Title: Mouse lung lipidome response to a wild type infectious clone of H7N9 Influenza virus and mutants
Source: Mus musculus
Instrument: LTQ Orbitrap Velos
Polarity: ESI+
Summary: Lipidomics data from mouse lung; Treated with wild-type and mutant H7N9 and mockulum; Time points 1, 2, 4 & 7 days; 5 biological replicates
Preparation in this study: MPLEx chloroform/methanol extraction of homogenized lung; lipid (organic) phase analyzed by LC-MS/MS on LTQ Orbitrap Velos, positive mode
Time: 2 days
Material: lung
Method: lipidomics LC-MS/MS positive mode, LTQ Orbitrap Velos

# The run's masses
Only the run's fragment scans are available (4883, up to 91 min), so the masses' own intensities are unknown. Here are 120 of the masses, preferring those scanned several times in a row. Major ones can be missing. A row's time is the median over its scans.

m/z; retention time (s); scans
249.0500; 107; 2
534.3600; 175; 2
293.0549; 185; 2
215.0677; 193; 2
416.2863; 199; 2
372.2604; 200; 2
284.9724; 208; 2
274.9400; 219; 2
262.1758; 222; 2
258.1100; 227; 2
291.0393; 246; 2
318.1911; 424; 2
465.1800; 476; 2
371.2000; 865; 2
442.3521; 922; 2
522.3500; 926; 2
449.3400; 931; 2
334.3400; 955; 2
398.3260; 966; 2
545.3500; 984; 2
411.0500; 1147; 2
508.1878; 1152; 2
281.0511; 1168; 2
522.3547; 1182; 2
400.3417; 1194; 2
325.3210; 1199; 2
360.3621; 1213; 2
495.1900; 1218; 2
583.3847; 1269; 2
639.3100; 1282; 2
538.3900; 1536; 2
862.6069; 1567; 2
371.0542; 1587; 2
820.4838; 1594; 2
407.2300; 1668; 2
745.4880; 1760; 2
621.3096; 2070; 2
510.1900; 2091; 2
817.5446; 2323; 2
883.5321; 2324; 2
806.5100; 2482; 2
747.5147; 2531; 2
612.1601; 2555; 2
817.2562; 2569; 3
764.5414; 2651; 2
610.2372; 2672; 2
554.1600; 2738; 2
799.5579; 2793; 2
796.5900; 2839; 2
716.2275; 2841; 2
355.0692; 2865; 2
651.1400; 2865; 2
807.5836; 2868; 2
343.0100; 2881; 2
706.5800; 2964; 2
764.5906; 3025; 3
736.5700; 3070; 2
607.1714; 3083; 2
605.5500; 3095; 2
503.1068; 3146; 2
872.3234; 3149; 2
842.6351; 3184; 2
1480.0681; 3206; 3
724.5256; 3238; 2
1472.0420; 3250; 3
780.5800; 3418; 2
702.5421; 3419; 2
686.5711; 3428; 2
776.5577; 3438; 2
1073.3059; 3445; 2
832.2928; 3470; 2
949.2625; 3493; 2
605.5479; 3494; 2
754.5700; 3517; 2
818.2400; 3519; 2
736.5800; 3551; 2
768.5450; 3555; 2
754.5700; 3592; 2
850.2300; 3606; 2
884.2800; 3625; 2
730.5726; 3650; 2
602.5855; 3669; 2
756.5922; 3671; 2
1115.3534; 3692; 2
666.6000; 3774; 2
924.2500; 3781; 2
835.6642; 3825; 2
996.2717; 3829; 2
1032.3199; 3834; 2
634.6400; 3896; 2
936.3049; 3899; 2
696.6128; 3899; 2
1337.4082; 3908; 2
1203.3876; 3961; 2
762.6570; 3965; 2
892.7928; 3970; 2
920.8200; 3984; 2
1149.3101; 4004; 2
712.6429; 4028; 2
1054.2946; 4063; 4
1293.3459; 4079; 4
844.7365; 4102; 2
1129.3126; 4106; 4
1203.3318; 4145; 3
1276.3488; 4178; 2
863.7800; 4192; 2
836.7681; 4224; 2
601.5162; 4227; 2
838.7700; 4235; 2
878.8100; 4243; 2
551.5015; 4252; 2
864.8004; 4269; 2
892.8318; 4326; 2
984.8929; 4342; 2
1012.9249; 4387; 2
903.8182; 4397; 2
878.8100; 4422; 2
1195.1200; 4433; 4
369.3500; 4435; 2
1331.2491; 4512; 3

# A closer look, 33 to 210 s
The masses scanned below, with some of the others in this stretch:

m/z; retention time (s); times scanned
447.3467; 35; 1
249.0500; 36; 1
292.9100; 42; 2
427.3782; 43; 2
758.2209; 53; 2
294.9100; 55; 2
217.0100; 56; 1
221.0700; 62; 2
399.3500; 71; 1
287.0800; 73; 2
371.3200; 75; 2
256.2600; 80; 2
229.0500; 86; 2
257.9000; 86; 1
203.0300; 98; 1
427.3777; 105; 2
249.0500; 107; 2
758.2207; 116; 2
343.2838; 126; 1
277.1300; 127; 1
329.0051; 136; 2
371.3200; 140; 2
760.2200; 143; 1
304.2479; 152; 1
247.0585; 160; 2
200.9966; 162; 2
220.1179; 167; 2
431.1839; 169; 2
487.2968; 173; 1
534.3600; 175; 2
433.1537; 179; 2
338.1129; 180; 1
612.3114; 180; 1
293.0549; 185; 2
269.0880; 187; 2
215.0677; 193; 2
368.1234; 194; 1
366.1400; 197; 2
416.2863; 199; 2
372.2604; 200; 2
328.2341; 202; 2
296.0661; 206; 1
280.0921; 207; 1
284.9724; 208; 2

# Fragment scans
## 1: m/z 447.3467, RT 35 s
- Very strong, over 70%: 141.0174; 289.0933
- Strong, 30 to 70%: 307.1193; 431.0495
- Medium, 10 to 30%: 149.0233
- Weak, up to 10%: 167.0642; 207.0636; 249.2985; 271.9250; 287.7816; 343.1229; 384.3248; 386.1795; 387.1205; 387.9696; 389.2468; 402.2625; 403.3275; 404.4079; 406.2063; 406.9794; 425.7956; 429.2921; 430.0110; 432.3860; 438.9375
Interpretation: Tentative composition C28H47O4+. Some main peaks are unassigned, so the spectrum may be mixed.

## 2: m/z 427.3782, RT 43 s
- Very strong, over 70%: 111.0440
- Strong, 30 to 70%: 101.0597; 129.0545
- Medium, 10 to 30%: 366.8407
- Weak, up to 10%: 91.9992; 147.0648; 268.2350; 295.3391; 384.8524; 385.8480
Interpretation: Likely formula C26H50O4 ([M+H]+, ion C26H51O4+). Class: Fatty Acyls.
Peaks:
101.0597 C5H9O2+
111.0440 C6H7O2+
129.0545 C6H9O3+
147.0648 C6H11O4+
Structure candidates for C26H50O4 [M+H]+, most likely first:
bis(8-methylnonyl) hexanedioate, CC(C)CCCCCCCOC(=O)CCCCC(=O)OCCCCCCCC(C)C 0.21
didecyl hexanedioate, CCCCCCCCCCOC(=O)CCCCC(=O)OCCCCCCCCCC 0.08
bis(5-methyl-2-propan-2-ylhexyl) hexanedioate, CC(C)CCC(COC(=O)CCCCC(=O)OCC(CCC(C)C)C(C)C)C(C)C 0.03
not listed 0.68

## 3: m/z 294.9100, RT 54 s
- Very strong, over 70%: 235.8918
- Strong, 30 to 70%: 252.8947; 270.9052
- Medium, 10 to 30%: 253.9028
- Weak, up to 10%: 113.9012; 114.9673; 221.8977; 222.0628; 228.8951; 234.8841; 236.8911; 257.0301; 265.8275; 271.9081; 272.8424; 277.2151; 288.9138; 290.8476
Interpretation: Likely inorganic or metal-containing ion.

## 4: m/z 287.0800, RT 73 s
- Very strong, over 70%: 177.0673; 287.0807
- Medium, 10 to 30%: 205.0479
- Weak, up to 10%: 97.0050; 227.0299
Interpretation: Tentative formulas, best first: C9H21O6P2+ 0.23. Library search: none.

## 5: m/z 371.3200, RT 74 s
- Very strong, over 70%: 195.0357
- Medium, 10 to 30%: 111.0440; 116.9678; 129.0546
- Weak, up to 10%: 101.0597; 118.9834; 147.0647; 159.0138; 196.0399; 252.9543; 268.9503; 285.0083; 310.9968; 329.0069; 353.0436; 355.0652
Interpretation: Fragments with one fitting formula: 129.0546 C6H9O3+, 111.0440 C6H7O2+, 101.0597 C5H9O2+. Formula: undetermined. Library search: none.

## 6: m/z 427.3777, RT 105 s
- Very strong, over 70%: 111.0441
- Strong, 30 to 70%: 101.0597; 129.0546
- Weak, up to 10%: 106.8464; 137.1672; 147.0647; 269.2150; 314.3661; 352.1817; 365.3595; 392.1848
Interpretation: Likely formula C26H50O4 ([M+H]+, ion C26H51O4+). Class: Fatty Acyls.
Peaks:
101.0597 C5H9O2+
111.0441 C6H7O2+
129.0546 C6H9O3+
147.0647 C6H11O4+
Structure candidates for C26H50O4 [M+H]+, most likely first:
bis(8-methylnonyl) hexanedioate, CC(C)CCCCCCCOC(=O)CCCCC(=O)OCCCCCCCC(C)C 0.21
didecyl hexanedioate, CCCCCCCCCCOC(=O)CCCCC(=O)OCCCCCCCCCC 0.08
bis(5-methyl-2-propan-2-ylhexyl) hexanedioate, CC(C)CCC(COC(=O)CCCCC(=O)OCC(CCC(C)C)C(C)C)C(C)C 0.03
not listed 0.68

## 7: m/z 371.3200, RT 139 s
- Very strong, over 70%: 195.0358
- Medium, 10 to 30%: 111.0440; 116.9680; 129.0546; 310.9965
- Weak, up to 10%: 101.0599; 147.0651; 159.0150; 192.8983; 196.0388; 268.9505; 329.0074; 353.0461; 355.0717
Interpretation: Fragments with one fitting formula: 129.0546 C6H9O3+, 111.0440 C6H7O2+, 101.0599 C5H9O2+. Formula: undetermined. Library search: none.

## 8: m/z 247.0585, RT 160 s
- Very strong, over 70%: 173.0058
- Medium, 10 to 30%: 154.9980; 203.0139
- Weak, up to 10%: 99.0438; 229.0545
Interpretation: Composition C6H16O8P+; not identified further. This scan alone may not settle the call. Some main peaks are unassigned, so the spectrum may be mixed.

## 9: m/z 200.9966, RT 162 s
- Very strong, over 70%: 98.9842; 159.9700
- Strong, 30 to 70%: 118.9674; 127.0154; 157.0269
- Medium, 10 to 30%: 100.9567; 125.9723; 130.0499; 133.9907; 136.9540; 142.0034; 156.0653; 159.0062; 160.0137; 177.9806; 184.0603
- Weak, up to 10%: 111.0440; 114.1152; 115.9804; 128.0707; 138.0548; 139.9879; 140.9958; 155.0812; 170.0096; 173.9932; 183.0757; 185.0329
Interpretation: Formula: undetermined. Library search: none.

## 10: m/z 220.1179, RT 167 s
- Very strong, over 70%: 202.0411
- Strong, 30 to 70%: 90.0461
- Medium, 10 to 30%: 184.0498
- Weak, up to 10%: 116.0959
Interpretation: Composition C9H18NO5+; not identified further. This scan alone may not settle the call. Some main peaks are unassigned, so the spectrum may be mixed.

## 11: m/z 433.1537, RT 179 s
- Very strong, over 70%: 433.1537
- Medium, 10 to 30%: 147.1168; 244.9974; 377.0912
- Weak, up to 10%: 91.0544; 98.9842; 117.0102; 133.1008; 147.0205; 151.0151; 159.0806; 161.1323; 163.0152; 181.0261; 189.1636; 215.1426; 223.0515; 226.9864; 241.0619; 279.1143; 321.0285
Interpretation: Precursor loses C4H8 to 377.0912. Fragments with one fitting formula: 161.1323 C12H17+, 147.1168 C11H15+. Tentative formulas, best first: C19H31O7P2+ 0.18. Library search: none.

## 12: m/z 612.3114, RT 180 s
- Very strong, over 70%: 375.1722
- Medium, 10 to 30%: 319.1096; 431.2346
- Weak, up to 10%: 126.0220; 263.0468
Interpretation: Tentative formulas, best first: C29H46N3O11+ 0.10. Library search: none.

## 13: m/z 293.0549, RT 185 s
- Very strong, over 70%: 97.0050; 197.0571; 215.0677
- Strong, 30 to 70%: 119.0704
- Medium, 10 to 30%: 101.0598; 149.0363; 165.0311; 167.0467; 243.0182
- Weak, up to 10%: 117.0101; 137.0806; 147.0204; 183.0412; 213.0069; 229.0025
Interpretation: Fragments with one fitting formula: 119.0704 C5H11O3+, 101.0598 C5H9O2+. Tentative formulas, best first: C7H19O8P2+ 0.43. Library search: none.

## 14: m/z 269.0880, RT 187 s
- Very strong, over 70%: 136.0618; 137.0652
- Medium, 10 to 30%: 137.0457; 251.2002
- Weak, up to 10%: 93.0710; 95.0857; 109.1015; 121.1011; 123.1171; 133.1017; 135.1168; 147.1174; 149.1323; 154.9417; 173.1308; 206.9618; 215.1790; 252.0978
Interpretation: Composition C10H13N4O5+; not identified further. This scan alone may not settle the call.

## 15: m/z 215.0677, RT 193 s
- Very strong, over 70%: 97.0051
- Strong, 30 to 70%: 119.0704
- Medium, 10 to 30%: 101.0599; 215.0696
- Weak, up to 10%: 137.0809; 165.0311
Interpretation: Tentative composition C6H16O6P+. Class: Organic phosphonic acids and derivatives.
Peaks:
97.0051 CH6O3P+ (C5H10O3 lost)
101.0599 C5H9O2+
119.0704 C5H11O3+ (CH5O3P lost)
165.0311 C5H10O4P+
215.0696 C6H16O6P+ precursor

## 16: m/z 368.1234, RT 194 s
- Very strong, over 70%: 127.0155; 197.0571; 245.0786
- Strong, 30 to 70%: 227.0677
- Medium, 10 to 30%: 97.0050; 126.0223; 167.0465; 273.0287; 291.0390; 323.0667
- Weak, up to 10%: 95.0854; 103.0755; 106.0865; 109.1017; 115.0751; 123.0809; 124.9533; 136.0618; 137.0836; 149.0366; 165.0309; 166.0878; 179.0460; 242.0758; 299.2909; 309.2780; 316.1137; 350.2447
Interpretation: Precursor loses C2H7N to 323.0667. Fragments with one fitting formula: 106.0865 C4H12NO2+, 103.0755 C5H11O2+. Formula: undetermined. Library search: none.

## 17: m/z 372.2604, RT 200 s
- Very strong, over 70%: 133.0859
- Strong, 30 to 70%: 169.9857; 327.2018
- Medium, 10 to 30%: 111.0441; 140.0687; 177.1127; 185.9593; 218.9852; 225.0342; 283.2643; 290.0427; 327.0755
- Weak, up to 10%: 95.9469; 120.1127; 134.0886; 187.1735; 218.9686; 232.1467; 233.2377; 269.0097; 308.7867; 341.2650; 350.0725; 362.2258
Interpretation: Fragments with one fitting formula: 133.0859 C6H13O3+, 120.1127 C4H14N3O+, 111.0441 C6H7O2+. Commonly read as 133.0859 (polyethylene glycol unit), though other structures fit. Formula: undetermined. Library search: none.

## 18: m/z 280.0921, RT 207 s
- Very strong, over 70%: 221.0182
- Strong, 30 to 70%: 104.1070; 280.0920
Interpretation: Likely Glycero-3-phosphocholine, C[N+](C)(C)CCOP(=O)([O-])OCC(O)CO (C8H20NO6P, [M+Na]+).
Peaks:
104.1070 C5H14NO+ choline
221.0182 C5H11NaO6P+ (piece *CCOP(=O)([O-])OCC(O)CO)
280.0920 C8H20NNaO6P+ precursor
Structure candidates for C8H20NO6P [M+Na]+, most likely first:
Glycero-3-phosphocholine, C[N+](C)(C)CCOP(=O)([O-])OCC(O)CO 0.78
not listed 0.22

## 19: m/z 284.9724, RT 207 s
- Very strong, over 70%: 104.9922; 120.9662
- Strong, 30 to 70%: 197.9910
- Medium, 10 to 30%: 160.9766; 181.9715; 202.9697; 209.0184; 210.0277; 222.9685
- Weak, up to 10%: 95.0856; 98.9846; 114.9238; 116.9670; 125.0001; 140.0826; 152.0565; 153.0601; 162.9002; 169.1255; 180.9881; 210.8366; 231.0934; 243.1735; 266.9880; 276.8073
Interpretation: Likely inorganic or metal-containing ion.

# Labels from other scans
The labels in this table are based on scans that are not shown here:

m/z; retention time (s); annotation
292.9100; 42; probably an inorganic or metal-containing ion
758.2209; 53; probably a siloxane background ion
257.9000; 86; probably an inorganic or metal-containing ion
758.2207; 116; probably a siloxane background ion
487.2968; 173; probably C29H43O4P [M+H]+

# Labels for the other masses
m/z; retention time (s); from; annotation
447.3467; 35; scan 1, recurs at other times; tentatively C28H47O4+ (the spectrum may be mixed) (perhaps background, or a peak's tail)
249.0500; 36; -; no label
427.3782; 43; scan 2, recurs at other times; probably C26H50O4 [M+H]+ (perhaps background, or a peak's tail)
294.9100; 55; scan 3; probably an inorganic or metal-containing ion
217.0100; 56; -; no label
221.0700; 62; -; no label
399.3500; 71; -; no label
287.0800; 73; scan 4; no label
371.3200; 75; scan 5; no label
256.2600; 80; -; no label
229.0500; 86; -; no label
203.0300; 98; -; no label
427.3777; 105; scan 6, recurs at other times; probably C26H50O4 [M+H]+ (perhaps background, or a peak's tail)
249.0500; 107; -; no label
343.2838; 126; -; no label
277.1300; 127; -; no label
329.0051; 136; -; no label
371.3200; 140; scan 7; no label
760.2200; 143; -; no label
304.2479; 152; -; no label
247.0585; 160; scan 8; probably C6H16O8P+ (the spectrum may be mixed)
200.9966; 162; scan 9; no label
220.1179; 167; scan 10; probably C9H18NO5+ (the spectrum may be mixed)
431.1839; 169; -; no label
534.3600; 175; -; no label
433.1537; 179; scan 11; no label
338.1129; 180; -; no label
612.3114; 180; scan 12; no label
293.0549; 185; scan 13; no label
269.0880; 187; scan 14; probably C10H13N4O5+
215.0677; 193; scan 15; tentatively C6H16O6P+
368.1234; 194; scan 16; no label
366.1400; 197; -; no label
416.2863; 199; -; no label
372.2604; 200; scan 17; no label
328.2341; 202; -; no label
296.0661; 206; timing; probably [M+K]+ of the molecule that gives 280.0921 (likely Glycero-3-phosphocholine)
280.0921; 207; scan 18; likely Glycero-3-phosphocholine, C8H20NO6P [M+Na]+
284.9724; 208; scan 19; probably an inorganic or metal-containing ion

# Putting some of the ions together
- At 207 s, 2 masses probably come from one molecule, likely Glycero-3-phosphocholine (C8H20NO6P): 280.0921 [M+Na]+ and 296.0661 [M+K]+.